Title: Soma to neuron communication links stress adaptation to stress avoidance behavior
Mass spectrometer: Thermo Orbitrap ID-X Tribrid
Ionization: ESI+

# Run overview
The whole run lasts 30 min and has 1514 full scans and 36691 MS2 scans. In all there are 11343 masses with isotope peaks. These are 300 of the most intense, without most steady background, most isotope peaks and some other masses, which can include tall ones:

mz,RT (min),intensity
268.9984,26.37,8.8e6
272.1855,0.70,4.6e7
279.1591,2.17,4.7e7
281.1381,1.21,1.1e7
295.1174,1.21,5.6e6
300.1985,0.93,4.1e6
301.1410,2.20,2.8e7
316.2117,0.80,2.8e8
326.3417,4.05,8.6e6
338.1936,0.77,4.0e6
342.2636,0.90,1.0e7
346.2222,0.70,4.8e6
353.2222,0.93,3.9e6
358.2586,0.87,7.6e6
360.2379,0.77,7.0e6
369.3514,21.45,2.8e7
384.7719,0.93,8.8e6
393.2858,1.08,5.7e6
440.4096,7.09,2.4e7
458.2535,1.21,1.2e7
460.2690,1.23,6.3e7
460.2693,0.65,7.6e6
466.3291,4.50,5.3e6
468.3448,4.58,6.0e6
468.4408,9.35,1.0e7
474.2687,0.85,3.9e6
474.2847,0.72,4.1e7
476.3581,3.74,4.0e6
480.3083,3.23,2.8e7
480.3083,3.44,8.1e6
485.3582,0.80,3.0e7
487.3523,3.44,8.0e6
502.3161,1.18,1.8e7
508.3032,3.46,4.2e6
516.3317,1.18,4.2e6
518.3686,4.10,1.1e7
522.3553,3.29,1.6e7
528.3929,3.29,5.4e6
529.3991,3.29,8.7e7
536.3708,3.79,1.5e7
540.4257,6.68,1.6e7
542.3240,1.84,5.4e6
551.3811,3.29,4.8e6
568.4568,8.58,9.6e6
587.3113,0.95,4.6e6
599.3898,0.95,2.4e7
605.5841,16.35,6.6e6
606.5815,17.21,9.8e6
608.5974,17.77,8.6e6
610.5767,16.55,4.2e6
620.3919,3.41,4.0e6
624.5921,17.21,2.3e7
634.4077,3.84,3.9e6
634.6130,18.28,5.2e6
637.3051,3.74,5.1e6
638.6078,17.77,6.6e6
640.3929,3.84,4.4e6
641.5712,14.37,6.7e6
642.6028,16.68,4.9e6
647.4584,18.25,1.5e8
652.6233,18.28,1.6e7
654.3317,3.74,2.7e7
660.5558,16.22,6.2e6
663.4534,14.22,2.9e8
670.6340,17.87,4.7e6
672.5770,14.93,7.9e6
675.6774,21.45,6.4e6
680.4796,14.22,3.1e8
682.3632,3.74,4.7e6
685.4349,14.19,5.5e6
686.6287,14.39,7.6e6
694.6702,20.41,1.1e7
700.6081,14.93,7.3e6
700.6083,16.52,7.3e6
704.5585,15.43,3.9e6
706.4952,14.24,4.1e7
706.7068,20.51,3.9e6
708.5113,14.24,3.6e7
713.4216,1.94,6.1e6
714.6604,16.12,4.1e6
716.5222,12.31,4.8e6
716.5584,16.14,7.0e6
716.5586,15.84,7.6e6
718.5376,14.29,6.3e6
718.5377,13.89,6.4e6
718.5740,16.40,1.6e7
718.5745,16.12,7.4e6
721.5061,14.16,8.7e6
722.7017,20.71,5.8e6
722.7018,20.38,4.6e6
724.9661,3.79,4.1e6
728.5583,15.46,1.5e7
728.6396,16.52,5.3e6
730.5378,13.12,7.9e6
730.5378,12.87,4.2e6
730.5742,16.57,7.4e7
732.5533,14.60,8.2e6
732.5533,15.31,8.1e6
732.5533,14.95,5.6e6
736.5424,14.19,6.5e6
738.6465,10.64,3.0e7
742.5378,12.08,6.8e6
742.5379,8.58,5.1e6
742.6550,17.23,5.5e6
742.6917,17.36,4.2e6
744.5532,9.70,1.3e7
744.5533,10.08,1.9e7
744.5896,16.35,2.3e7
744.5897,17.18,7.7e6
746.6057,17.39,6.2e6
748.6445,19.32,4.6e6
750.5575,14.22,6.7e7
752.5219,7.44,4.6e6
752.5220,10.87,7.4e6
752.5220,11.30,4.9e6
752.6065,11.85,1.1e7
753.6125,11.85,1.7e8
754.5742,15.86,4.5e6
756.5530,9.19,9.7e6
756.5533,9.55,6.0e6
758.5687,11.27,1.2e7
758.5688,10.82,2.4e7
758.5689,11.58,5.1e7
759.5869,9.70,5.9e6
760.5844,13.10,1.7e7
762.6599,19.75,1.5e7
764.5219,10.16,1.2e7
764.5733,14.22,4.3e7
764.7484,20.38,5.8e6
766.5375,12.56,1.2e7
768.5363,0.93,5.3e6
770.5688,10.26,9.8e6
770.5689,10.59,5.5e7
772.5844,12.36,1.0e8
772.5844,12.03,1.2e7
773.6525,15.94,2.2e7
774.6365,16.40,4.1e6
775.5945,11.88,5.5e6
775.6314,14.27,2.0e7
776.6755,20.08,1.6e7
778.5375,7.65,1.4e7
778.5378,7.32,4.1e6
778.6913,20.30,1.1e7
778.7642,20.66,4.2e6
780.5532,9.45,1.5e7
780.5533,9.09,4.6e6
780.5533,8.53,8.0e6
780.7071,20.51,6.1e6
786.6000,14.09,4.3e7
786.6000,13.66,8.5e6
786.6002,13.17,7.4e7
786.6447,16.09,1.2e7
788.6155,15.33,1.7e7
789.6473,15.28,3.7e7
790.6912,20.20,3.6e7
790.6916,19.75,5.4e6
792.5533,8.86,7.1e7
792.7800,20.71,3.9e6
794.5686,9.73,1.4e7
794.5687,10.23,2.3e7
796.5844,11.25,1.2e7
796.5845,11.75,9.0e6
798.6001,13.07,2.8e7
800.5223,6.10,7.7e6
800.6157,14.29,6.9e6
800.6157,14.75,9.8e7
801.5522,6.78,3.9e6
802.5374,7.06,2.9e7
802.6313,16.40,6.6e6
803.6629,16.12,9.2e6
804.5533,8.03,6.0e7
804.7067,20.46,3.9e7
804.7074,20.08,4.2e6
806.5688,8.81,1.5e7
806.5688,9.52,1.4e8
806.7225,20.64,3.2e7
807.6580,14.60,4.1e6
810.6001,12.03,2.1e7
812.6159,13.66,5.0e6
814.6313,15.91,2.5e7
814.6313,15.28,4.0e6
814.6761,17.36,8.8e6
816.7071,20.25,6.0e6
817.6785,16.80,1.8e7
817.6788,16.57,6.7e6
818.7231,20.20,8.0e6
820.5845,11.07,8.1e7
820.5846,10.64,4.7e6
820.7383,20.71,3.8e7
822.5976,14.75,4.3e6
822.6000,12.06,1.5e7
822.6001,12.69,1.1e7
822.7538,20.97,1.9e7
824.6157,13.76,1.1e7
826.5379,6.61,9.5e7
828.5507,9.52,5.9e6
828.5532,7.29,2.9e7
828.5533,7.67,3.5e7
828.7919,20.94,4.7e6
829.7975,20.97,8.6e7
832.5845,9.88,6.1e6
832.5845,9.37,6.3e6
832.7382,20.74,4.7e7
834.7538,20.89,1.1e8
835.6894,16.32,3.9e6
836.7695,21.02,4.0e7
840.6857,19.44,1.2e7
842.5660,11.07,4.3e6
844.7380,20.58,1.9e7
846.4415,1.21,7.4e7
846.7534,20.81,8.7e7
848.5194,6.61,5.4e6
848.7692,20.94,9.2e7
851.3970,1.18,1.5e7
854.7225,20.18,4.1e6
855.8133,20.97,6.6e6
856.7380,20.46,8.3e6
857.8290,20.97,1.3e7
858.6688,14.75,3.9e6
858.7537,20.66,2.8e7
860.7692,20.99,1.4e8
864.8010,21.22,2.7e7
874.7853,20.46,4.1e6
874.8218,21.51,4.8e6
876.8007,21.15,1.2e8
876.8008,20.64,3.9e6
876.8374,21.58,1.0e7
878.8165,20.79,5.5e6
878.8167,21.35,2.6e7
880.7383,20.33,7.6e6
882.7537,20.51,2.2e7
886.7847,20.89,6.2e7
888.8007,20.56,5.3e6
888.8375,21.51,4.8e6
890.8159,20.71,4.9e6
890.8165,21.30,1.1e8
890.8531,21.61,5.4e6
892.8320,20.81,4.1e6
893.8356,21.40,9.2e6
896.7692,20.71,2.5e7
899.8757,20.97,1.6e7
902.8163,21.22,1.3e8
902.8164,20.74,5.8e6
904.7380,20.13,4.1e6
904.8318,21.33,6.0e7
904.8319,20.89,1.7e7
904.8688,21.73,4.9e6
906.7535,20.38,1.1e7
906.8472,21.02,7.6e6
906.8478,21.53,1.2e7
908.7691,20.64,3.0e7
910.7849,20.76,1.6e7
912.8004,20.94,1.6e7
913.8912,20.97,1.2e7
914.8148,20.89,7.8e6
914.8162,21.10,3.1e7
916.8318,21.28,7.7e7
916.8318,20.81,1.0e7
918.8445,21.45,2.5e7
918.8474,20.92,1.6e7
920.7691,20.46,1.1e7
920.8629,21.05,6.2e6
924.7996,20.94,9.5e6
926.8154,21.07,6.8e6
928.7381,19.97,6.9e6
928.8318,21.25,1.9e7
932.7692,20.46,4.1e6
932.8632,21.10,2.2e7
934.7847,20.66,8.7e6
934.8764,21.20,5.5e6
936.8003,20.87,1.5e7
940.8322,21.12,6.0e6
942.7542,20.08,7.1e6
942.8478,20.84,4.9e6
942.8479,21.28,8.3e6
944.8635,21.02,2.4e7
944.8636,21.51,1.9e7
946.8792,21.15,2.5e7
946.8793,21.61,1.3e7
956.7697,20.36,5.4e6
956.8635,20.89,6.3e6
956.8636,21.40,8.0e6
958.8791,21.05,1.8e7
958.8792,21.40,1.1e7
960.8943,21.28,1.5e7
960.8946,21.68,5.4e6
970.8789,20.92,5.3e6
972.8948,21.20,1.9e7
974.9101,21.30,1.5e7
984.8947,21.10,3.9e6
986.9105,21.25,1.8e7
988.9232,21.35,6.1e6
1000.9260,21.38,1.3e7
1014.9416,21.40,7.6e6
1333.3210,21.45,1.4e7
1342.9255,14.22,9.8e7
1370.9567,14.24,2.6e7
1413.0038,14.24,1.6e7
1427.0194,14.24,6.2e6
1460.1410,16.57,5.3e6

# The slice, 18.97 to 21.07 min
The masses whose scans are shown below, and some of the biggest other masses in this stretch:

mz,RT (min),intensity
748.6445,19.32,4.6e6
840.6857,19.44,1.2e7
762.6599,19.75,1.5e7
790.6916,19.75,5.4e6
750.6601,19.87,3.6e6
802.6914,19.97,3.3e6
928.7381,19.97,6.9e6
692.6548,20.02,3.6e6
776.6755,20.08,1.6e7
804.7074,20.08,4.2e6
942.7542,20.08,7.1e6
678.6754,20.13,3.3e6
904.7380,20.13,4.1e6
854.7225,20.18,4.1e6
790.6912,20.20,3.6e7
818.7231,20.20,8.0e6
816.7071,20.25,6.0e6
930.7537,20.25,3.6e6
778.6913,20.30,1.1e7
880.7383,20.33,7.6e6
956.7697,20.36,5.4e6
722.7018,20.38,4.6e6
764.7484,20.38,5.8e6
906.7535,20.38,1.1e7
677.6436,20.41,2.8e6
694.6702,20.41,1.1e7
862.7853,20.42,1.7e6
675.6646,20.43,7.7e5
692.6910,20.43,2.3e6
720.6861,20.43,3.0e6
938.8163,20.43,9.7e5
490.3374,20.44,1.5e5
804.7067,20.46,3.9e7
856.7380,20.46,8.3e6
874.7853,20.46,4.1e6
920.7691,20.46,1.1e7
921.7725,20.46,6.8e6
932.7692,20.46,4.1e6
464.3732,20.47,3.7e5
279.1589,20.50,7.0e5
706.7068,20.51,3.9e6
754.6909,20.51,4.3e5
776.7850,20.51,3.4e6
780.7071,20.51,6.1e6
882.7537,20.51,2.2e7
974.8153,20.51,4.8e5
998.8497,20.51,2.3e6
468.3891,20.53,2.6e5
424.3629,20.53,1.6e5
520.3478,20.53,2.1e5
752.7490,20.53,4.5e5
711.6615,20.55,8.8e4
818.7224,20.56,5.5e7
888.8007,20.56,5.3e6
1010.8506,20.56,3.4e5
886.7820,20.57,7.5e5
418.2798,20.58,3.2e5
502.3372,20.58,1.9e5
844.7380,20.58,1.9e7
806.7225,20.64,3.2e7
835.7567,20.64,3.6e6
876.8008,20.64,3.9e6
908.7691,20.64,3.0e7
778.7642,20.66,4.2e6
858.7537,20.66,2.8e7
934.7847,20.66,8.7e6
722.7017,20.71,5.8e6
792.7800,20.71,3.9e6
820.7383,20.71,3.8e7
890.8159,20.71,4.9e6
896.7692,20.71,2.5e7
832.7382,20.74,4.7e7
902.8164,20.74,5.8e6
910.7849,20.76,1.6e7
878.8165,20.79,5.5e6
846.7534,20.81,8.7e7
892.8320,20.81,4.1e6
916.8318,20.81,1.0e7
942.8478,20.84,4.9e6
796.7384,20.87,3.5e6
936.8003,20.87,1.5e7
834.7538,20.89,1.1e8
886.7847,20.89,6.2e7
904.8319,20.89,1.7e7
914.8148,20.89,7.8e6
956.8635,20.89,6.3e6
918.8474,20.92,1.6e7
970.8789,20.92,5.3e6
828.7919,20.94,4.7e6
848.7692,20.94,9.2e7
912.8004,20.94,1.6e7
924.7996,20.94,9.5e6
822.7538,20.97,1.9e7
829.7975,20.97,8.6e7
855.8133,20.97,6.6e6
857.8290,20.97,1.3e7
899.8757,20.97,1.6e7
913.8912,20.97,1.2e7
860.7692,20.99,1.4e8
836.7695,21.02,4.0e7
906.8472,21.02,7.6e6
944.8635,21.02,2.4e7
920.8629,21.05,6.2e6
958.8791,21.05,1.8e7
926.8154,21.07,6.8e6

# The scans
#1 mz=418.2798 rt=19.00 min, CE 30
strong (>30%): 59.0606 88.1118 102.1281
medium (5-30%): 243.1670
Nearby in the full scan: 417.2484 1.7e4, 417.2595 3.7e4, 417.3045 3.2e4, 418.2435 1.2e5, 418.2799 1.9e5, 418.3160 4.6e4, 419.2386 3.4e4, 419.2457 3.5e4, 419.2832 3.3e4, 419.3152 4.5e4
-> Ion formula probably C21H40NO7+. A better scan would help confirm this. Confidence 0.84.
Peak assignments: m/z 102.1281 C6H16N+; m/z 88.1118 C5H14N+

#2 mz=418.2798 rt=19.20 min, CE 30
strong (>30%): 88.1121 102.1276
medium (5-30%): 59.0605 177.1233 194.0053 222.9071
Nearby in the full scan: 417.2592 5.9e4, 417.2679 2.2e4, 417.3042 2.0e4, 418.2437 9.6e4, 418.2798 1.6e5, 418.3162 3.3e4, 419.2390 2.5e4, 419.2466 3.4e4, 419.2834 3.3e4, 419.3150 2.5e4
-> Ion formula probably C21H40NO7+. A better scan would help confirm this. Confidence 0.83.
Peak assignments: m/z 102.1276 C6H16N+; m/z 88.1121 C5H14N+

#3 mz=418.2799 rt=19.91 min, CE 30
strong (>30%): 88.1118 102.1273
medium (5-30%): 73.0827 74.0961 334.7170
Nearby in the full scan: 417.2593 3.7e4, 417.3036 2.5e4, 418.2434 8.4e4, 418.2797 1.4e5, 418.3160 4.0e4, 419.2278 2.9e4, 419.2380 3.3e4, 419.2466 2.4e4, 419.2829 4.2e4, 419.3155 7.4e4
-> Ion formula probably C21H40NO7+. A better scan would help confirm this. Confidence 0.83. The spectrum may be mixed.
Peak assignments: m/z 102.1273 C6H16N+; m/z 88.1118 C5H14N+; m/z 74.0961 C4H12N+

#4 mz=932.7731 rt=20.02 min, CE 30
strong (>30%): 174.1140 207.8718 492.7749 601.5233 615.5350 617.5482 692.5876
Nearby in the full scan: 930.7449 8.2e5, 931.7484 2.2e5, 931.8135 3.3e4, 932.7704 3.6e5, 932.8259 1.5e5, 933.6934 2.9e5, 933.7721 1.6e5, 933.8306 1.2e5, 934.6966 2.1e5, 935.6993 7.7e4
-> Ion formula probably C60H102NO6+. A better scan would help confirm this.

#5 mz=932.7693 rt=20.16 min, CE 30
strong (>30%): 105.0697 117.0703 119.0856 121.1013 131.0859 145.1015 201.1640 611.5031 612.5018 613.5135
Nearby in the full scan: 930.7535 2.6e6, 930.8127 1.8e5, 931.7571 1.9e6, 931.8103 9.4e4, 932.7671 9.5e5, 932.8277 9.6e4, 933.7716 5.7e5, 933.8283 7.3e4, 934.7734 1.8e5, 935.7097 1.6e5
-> Ion formula C60H102NO6+; adduct and structure open. Confidence 0.93.
Peak assignments: m/z 611.5031 C40H67O4+; m/z 201.1640 C15H21+; m/z 145.1015 C11H13+; m/z 131.0859 C10H11+; m/z 121.1013 C9H13+; m/z 119.0856 C9H11+; m/z 117.0703 C9H9+; m/z 105.0697 C8H9+

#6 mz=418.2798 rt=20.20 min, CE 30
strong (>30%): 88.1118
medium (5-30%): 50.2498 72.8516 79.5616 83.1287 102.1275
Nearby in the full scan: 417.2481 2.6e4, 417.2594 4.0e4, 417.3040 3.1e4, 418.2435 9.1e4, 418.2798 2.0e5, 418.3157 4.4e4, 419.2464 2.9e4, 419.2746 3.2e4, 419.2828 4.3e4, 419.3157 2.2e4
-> Ion formula probably C21H40NO7+. A better scan would help confirm this. Confidence 0.76.
Peak assignments: m/z 102.1275 C6H16N+; m/z 88.1118 C5H14N+

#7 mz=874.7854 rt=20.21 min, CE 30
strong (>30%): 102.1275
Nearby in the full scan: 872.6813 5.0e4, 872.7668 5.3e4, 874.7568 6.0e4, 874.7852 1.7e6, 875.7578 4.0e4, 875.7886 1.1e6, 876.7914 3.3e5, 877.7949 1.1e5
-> Ion formula C55H104NO6+; adduct and structure open. A better scan would help confirm this. Confidence 0.90.

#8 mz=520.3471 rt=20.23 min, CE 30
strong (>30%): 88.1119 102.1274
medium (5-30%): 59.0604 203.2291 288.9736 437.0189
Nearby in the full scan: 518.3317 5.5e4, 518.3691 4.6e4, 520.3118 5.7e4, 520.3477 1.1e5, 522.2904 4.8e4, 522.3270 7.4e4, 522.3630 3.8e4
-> Low-mass fragments fit 102.1274 C6H16N+, 88.1119 C5H14N+, 59.0604 C2H7N2+. No confident formula. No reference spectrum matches.

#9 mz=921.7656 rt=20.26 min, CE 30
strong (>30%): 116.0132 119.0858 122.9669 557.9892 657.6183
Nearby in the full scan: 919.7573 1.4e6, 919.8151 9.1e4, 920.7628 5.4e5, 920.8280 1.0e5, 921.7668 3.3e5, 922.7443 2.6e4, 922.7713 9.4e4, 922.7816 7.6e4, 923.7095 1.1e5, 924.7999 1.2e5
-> Ion formula C58H101N2O6+; adduct and structure open. This ion alone may not settle the call. Confidence 0.92.
Peak assignments: m/z 657.6183 C44H81O3+; m/z 119.0858 C9H11+

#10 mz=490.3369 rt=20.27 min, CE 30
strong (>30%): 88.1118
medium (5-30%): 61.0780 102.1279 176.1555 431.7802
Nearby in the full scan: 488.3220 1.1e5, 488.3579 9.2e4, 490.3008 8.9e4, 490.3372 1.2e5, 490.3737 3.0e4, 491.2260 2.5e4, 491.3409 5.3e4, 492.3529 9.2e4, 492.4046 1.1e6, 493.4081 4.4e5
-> Ranked ion formulas (unconfirmed): C25H48NO8+, score 0.71. Under C25H48NO8+: fragments: 102.1279 C6H16N+, 88.1118 C5H14N+. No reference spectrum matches. The spectrum may be mixed.

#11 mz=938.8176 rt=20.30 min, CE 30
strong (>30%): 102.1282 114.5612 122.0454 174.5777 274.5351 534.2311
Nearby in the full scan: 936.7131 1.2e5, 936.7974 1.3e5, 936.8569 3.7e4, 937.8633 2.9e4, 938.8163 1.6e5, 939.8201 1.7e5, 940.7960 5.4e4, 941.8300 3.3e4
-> Ion formula probably C60H108NO6+. A better scan would help confirm this. Much of the strong signal is not assigned to this ion.

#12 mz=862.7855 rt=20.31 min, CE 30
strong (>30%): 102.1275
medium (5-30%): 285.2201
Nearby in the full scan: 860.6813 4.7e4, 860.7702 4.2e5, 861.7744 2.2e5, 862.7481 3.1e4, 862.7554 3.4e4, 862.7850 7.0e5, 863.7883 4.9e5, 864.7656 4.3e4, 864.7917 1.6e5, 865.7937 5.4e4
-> Ion formula C54H104NO6+; adduct and structure open. Confidence 0.92.
Peak assignments: m/z 285.2201 C20H29O+

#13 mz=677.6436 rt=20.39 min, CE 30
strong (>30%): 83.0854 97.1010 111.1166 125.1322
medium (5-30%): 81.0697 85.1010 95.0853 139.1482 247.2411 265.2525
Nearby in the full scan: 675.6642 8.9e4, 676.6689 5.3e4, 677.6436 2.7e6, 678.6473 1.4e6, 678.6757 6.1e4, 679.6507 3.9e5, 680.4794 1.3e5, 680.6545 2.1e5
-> Ion formula probably C44H85O4+. Confidence 0.72.
Peak assignments: m/z 265.2525 C18H33O+; m/z 247.2411 C18H31+; m/z 139.1482 C10H19+; m/z 125.1322 C9H17+; m/z 111.1166 C8H15+; m/z 97.1010 C7H13+; m/z 95.0853 C7H11+; m/z 85.1010 C6H13+; m/z 83.0854 C6H11+; m/z 81.0697 C6H9+

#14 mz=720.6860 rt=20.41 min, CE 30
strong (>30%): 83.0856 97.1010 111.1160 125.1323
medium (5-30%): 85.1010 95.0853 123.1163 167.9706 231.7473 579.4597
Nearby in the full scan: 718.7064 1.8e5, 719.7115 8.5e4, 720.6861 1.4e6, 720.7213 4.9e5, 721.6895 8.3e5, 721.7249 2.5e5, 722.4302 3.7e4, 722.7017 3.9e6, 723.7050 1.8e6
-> Ion formula C46H90NO4+; adduct and structure open. Confidence 0.95.
Peak assignments: m/z 125.1323 C9H17+; m/z 123.1163 C9H15+; m/z 111.1160 C8H15+; m/z 97.1010 C7H13+; m/z 95.0853 C7H11+; m/z 85.1010 C6H13+; m/z 83.0856 C6H11+

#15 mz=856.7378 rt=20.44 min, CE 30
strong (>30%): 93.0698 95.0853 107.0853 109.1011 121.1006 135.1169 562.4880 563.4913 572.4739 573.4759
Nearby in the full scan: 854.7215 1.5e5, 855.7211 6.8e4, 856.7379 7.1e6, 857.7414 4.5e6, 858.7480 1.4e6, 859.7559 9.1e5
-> Ion formula C54H98NO6+; adduct and structure open. Confidence 0.95.
Peak assignments: m/z 573.4759 C36H63NO4+•; m/z 563.4913 C35H65NO4+•; m/z 135.1169 C10H15+; m/z 121.1006 C9H13+; m/z 109.1011 C8H13+; m/z 107.0853 C8H11+; m/z 95.0853 C7H11+; m/z 93.0698 C7H9+

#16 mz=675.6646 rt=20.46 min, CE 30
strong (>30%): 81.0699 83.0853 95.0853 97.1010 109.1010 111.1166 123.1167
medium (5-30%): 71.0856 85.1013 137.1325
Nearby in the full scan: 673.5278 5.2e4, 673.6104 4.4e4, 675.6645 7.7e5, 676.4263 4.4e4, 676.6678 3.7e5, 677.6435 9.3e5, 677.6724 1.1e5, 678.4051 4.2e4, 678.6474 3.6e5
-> Ion formula probably C45H87O3+. This ion alone may not settle the call. Confidence 0.54.
Peak assignments: m/z 137.1325 C10H17+; m/z 123.1167 C9H15+; m/z 111.1166 C8H15+; m/z 109.1010 C8H13+; m/z 97.1010 C7H13+; m/z 95.0853 C7H11+; m/z 85.1013 C6H13+; m/z 83.0853 C6H11+; m/z 81.0699 C6H9+; m/z 71.0856 C5H11+

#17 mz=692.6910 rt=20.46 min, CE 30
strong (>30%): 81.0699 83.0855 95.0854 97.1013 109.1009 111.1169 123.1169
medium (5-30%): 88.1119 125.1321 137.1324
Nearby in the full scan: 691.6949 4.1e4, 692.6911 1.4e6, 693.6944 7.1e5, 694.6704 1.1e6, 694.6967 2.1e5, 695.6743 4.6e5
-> Ion formula probably C45H90NO3+. Confidence 0.71.
Peak assignments: m/z 137.1324 C10H17+; m/z 125.1321 C9H17+; m/z 123.1169 C9H15+; m/z 111.1169 C8H15+; m/z 109.1009 C8H13+; m/z 97.1013 C7H13+; m/z 95.0854 C7H11+; m/z 83.0855 C6H11+; m/z 81.0699 C6H9+

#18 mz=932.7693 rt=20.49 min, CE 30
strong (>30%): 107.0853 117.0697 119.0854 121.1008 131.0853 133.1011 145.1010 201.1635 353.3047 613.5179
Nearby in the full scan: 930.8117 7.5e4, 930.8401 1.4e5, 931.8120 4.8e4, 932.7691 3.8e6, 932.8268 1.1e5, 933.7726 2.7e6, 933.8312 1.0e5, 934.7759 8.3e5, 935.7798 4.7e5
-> triacylglycerol; TG 57:9; C60H98O6; [M+NH4]+.
Peak assignments: m/z 613.5179 C40H69O4+; m/z 353.3047 C22H41O3+; m/z 201.1635 C15H21+; m/z 145.1010 C11H13+; m/z 133.1011 C10H13+; m/z 131.0853 C10H11+; m/z 121.1008 C9H13+; m/z 119.0854 C9H11+; m/z 117.0697 C9H9+; m/z 107.0853 C8H11+

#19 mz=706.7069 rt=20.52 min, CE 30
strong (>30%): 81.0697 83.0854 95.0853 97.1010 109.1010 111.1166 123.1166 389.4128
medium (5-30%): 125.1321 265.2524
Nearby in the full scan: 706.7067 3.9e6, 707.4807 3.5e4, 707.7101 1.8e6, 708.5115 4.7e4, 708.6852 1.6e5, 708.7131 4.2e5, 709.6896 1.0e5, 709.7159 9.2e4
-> Likely formula C46H88O3 ([M+NH4]+, ion C46H92NO3+). Confidence 0.98.
Peak assignments: m/z 389.4128 C28H53+; m/z 265.2524 C18H33O+; m/z 125.1321 C9H17+; m/z 123.1166 C9H15+; m/z 111.1166 C8H15+; m/z 109.1010 C8H13+; m/z 97.1010 C7H13+; m/z 95.0853 C7H11+; m/z 83.0854 C6H11+; m/z 81.0697 C6H9+

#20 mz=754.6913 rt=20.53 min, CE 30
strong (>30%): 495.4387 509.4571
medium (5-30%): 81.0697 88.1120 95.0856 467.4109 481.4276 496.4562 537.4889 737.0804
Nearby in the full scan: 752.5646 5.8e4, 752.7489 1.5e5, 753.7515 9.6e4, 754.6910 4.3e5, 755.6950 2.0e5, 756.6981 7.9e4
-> Ion formula C46H92NO6+; adduct and structure open. Confidence 1.00. Likely class: Glycerolipids.
Peak assignments: m/z 509.4571 C32H61O4+; m/z 495.4387 C31H59O4+; m/z 95.0856 C7H11+; m/z 81.0697 C6H9+

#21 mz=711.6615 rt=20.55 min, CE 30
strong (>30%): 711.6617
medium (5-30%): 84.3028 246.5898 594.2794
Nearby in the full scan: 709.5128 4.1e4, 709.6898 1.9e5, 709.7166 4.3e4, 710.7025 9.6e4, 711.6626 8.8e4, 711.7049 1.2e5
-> Ion formula C46H88NaO3+; adduct and structure open. This ion alone may not settle the call. The spectrum may be mixed.

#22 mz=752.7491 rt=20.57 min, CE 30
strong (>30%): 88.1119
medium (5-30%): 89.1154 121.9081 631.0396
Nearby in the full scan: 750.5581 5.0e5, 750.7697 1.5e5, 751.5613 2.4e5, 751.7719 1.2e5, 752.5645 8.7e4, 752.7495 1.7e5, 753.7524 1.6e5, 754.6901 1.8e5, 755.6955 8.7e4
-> Ion formula probably C48H98NO4+. A better scan would help confirm this. Confidence 0.70.

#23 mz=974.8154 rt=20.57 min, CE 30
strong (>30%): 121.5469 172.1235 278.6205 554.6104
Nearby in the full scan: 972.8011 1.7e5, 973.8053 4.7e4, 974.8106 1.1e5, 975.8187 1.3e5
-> Ion formula probably C63H108NO6+. A better scan would help confirm this.

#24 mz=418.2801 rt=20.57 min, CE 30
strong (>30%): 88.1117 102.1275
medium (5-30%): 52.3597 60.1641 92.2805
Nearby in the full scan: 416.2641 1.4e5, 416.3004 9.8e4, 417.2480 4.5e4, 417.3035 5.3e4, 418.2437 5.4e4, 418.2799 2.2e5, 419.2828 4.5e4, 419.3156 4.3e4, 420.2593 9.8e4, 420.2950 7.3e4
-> Ion formula probably C21H40NO7+. This ion alone may not settle the call. Confidence 0.73.
Peak assignments: m/z 102.1275 C6H16N+; m/z 88.1117 C5H14N+

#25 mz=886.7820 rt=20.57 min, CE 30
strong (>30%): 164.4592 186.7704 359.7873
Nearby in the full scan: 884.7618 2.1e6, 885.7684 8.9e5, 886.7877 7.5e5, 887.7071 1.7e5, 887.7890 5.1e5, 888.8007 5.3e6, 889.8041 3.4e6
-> Ion formula probably C56H104NO6+. A better scan would help confirm this. Much of the strong signal is not assigned to this ion.

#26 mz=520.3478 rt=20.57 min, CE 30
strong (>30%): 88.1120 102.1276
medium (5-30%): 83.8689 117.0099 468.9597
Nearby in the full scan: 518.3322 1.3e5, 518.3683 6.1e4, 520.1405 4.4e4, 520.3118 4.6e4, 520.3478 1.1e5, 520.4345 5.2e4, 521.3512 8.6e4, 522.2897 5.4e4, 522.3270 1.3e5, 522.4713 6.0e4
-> Low-mass fragments fit 102.1276 C6H16N+, 88.1120 C5H14N+. No confident formula. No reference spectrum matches. The spectrum may be mixed.

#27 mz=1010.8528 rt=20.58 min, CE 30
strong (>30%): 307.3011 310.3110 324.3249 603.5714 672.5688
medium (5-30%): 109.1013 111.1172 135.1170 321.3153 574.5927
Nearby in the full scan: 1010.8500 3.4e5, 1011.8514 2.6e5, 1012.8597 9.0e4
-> Ion formula probably C60H117NO8P+. A better scan would help confirm this. Confidence 0.70.
Peak assignments: m/z 672.5688 C39H79NO5P+; m/z 603.5714 C40H75O3+; m/z 574.5927 C39H76NO+; m/z 324.3249 C21H42NO+; m/z 321.3153 C22H41O+; m/z 135.1170 C10H15+; m/z 111.1172 C8H15+; m/z 109.1013 C8H13+
Possible structures for C60H116NO8P [M+H]+ (probability): 0.11 CCCCCC=CCC=CCCCCCCCCOCC(COP(=O)(O)OCCNC(=O)CCCCCCCCCCCCCCCCC)OC(=O)CCCCCCCCCCCCCCCCCC; 0.05 CCCCCCCCC=CCCCCCCCCCCC=COCC(COP(=O)(O)OCCNC(=O)CCCCCCCCCCCCCCCCC)OC(=O)CCCCCCCCCCCCCC; 0.84 something else

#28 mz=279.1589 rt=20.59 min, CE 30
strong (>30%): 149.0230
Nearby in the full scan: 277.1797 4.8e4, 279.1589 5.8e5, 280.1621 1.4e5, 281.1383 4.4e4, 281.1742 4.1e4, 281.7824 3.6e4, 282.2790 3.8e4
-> Ion formula C16H23O4+; adduct and structure open. A better scan would help confirm this. Confidence 0.98.
Peak assignments: m/z 149.0230 C8H5O3+ (C8H18O lost)
Possible structures for C16H22O4 [M+H]+ (probability): 0.23 Dibutyl phthalate, CCCCOC(=O)c1ccccc1C(=O)OCCCC; 0.05 Diisobutyl phthalate, CC(C)COC(=O)c1ccccc1C(=O)OCC(C)C; 0.04 Octyl hydrogen phthalate, CCCCCCCCOC(=O)c1ccccc1C(=O)O; 0.68 something else

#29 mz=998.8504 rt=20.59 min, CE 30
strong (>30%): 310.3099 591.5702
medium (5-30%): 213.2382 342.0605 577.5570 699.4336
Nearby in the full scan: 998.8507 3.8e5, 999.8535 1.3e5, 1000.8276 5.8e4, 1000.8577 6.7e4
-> Likely formula C59H116NO8P ([M+H]+, ion C59H117NO8P+). Confidence 0.84. Likely class: Glycerophospholipids.
Peak assignments: m/z 591.5702 C39H75O3+; m/z 310.3099 C20H40NO+
Possible structures for C59H116NO8P [M+H]+ (probability): 0.13 CCCCCCC=CCCCCCCCCCC(=O)OC(COCCCCCCCCCCCCCCCCCC)COP(=O)(O)OCCNC(=O)CCCCCCCCCCCCCCCCC; 0.87 something else

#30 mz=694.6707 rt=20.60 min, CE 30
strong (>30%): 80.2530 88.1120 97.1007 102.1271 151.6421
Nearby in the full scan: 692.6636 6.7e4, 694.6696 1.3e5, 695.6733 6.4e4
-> Ion formula probably C44H88NO4+. Confidence 0.85.
Peak assignments: m/z 97.1007 C7H13+

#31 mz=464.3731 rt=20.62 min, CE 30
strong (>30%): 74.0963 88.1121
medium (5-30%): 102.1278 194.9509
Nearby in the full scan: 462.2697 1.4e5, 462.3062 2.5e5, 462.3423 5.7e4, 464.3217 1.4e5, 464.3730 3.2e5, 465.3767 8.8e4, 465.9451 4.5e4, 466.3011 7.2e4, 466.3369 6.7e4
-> Ion formula C28H50NO4+; adduct and structure open. Confidence 0.98.
Peak assignments: m/z 102.1278 C6H16N+; m/z 88.1121 C5H14N+; m/z 74.0963 C4H12N+

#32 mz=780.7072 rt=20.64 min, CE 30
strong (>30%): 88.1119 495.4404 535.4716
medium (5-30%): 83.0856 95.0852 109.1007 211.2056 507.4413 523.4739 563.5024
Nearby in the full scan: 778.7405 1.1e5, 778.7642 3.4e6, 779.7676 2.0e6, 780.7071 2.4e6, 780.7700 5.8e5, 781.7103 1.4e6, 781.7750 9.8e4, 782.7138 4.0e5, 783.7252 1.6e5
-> Ion formula C48H94NO6+; adduct and structure open. Confidence 1.00.
Peak assignments: m/z 563.5024 C36H67O4+; m/z 535.4716 C34H63O4+; m/z 507.4413 C32H59O4+; m/z 495.4404 C31H59O4+; m/z 211.2056 C14H27O+; m/z 109.1007 C8H13+; m/z 95.0852 C7H11+; m/z 83.0856 C6H11+

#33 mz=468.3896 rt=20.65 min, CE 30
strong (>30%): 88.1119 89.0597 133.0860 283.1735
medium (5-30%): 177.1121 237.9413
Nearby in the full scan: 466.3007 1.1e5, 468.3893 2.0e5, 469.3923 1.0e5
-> Ion formula C24H54NO7+; adduct and structure open. Confidence 0.93.

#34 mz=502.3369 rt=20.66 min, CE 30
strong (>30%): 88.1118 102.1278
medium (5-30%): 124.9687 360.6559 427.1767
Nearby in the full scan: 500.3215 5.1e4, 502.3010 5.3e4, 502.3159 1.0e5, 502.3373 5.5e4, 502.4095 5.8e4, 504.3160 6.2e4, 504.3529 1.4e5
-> Low-mass fragments fit 102.1278 C6H16N+, 88.1118 C5H14N+. Ranked ion formulas (unconfirmed): C26H48NO8+, score 0.50. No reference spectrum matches. The spectrum may be mixed.

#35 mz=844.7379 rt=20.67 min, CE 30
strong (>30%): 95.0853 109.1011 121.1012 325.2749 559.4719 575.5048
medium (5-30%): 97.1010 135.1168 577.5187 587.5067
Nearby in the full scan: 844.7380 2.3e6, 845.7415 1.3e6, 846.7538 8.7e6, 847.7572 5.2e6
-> Ion formula C53H98NO6+; adduct and structure open. Confidence 0.99.
Peak assignments: m/z 577.5187 C37H69O4+; m/z 559.4719 C36H63O4+; m/z 325.2749 C23H35N+•; m/z 135.1168 C10H15+; m/z 121.1012 C9H13+; m/z 109.1011 C8H13+; m/z 97.1010 C7H13+; m/z 95.0853 C7H11+

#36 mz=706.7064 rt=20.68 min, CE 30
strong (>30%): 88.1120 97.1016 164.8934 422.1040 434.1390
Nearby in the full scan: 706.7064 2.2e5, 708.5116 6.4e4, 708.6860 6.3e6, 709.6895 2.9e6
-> Ion formula probably C46H92NO3+. A better scan would help confirm this. Much of the strong signal is not assigned to this ion.

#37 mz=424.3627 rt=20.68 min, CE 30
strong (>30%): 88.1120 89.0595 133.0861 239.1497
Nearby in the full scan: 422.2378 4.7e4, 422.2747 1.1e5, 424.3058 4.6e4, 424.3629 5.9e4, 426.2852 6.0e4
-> Ion formula C22H50NO6+; adduct and structure open. Confidence 0.98.

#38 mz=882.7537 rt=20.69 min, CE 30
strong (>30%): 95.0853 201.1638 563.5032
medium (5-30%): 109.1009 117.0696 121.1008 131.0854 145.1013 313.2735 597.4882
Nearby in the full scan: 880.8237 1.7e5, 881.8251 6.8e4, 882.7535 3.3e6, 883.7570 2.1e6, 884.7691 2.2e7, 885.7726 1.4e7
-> Ion formula probably C56H100NO6+.
Peak assignments: m/z 597.4882 C39H65O4+; m/z 563.5032 C36H67O4+; m/z 313.2735 C19H37O3+; m/z 201.1638 C15H21+; m/z 145.1013 C11H13+; m/z 131.0854 C10H11+; m/z 121.1008 C9H13+; m/z 117.0696 C9H9+; m/z 109.1009 C8H13+; m/z 95.0853 C7H11+

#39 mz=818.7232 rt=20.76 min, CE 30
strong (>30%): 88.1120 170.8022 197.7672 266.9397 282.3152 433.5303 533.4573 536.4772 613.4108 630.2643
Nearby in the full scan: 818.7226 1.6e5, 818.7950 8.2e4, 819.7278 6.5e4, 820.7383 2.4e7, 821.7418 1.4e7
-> Ion formula probably C49H97NNaO6+. This ion alone may not settle the call.

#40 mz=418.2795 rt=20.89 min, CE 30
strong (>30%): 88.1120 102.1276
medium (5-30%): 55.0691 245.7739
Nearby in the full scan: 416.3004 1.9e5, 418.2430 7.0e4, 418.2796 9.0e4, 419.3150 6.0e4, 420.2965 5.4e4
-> Ion formula probably C21H40NO7+. A better scan would help confirm this. Confidence 0.81.
Peak assignments: m/z 102.1276 C6H16N+; m/z 88.1120 C5H14N+

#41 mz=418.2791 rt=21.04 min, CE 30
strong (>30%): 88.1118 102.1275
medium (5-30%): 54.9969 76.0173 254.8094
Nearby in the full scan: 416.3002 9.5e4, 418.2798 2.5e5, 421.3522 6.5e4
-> Ion formula probably C21H40NO7+. A better scan would help confirm this. Confidence 0.81.
Peak assignments: m/z 102.1275 C6H16N+; m/z 88.1118 C5H14N+

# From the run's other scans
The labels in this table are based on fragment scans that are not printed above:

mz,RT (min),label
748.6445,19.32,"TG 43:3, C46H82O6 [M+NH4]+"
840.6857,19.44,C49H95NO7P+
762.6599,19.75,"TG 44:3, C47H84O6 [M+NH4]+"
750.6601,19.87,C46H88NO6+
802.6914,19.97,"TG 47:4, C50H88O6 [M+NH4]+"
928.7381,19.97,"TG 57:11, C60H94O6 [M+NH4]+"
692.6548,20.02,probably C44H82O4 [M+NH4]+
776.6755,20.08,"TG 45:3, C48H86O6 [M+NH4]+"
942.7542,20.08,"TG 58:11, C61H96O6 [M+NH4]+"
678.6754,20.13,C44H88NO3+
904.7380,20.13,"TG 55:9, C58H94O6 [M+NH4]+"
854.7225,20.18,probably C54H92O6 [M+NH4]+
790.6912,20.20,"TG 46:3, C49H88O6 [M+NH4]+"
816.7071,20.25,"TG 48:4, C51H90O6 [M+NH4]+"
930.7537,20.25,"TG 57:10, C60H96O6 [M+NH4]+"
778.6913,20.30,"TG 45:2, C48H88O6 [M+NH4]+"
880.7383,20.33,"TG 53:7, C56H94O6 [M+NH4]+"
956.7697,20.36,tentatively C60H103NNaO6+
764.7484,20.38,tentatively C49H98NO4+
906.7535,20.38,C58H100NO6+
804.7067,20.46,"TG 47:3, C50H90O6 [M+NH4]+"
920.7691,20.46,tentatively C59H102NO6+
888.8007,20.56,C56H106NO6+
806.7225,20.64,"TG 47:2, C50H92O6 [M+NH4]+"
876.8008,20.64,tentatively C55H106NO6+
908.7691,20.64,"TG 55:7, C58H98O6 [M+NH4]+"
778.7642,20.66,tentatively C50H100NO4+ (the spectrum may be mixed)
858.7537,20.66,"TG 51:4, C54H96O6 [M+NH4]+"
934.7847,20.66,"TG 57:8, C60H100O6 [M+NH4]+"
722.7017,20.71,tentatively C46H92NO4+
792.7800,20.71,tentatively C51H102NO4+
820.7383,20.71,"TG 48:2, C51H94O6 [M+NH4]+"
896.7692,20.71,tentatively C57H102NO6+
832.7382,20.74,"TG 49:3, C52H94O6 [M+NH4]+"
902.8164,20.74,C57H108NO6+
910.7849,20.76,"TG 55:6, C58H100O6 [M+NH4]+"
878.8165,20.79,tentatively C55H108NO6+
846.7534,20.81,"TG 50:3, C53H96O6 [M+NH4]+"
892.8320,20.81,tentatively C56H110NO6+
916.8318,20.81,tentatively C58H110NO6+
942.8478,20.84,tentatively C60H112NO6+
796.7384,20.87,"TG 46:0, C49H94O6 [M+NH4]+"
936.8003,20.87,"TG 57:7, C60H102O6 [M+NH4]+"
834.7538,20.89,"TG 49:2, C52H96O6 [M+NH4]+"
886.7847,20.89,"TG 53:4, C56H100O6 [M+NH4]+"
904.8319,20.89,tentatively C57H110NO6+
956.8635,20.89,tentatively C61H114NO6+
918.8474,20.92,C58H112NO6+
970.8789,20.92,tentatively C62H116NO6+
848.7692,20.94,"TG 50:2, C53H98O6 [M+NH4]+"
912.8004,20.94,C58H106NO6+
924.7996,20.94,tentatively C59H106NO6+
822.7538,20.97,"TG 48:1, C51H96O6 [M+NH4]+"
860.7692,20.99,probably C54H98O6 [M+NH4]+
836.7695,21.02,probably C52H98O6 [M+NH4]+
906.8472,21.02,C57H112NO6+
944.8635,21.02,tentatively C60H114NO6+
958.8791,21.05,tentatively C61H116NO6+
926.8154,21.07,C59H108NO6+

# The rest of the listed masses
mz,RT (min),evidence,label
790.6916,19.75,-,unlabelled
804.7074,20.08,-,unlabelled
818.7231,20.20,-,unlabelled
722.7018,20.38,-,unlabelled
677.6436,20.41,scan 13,tentatively C44H85O4+
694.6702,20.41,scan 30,tentatively C44H88NO4+
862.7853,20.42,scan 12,C54H104NO6+
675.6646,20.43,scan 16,tentatively C45H87O3+
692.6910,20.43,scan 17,tentatively C45H90NO3+
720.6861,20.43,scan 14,C46H90NO4+
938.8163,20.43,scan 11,tentatively C60H108NO6+ (the spectrum may be mixed)
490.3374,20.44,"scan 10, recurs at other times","unlabelled (perhaps background, or a peak's tail)"
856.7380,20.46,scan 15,C54H98NO6+
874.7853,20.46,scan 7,probably C55H104NO6+
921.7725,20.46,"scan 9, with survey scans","probably an isotope peak of 920.7691, and not the ion that its scan alone suggests"
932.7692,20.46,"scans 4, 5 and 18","TG 57:9, C60H98O6 [M+NH4]+"
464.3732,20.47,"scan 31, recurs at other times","C28H50NO4+ (perhaps background, or a peak's tail)"
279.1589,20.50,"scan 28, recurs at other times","probably C16H23O4+ (perhaps background, or a peak's tail)"
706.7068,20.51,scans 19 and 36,probably C46H88O3 [M+NH4]+
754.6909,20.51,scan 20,C46H92NO6+
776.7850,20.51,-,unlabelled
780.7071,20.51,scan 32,C48H94NO6+
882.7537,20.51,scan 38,tentatively C56H100NO6+
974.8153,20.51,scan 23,tentatively C63H108NO6+
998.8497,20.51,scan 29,probably C59H116NO8P [M+H]+
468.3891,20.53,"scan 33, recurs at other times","C24H54NO7+ (perhaps background, or a peak's tail)"
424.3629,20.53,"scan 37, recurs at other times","C22H50NO6+ (perhaps background, or a peak's tail)"
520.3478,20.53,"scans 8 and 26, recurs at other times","unlabelled (perhaps background, or a peak's tail)"
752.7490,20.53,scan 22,tentatively C48H98NO4+
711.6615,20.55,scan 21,probably C46H88NaO3+ (the spectrum may be mixed)
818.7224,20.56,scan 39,tentatively C49H97NNaO6+
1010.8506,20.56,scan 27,tentatively C60H117NO8P+
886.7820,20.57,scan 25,tentatively C56H104NO6+ (the spectrum may be mixed)
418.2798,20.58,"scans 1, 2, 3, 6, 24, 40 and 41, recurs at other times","tentatively C21H40NO7+ (perhaps background, or a peak's tail)"
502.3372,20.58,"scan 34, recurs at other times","unlabelled (perhaps background, or a peak's tail)"
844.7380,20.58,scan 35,C53H98NO6+
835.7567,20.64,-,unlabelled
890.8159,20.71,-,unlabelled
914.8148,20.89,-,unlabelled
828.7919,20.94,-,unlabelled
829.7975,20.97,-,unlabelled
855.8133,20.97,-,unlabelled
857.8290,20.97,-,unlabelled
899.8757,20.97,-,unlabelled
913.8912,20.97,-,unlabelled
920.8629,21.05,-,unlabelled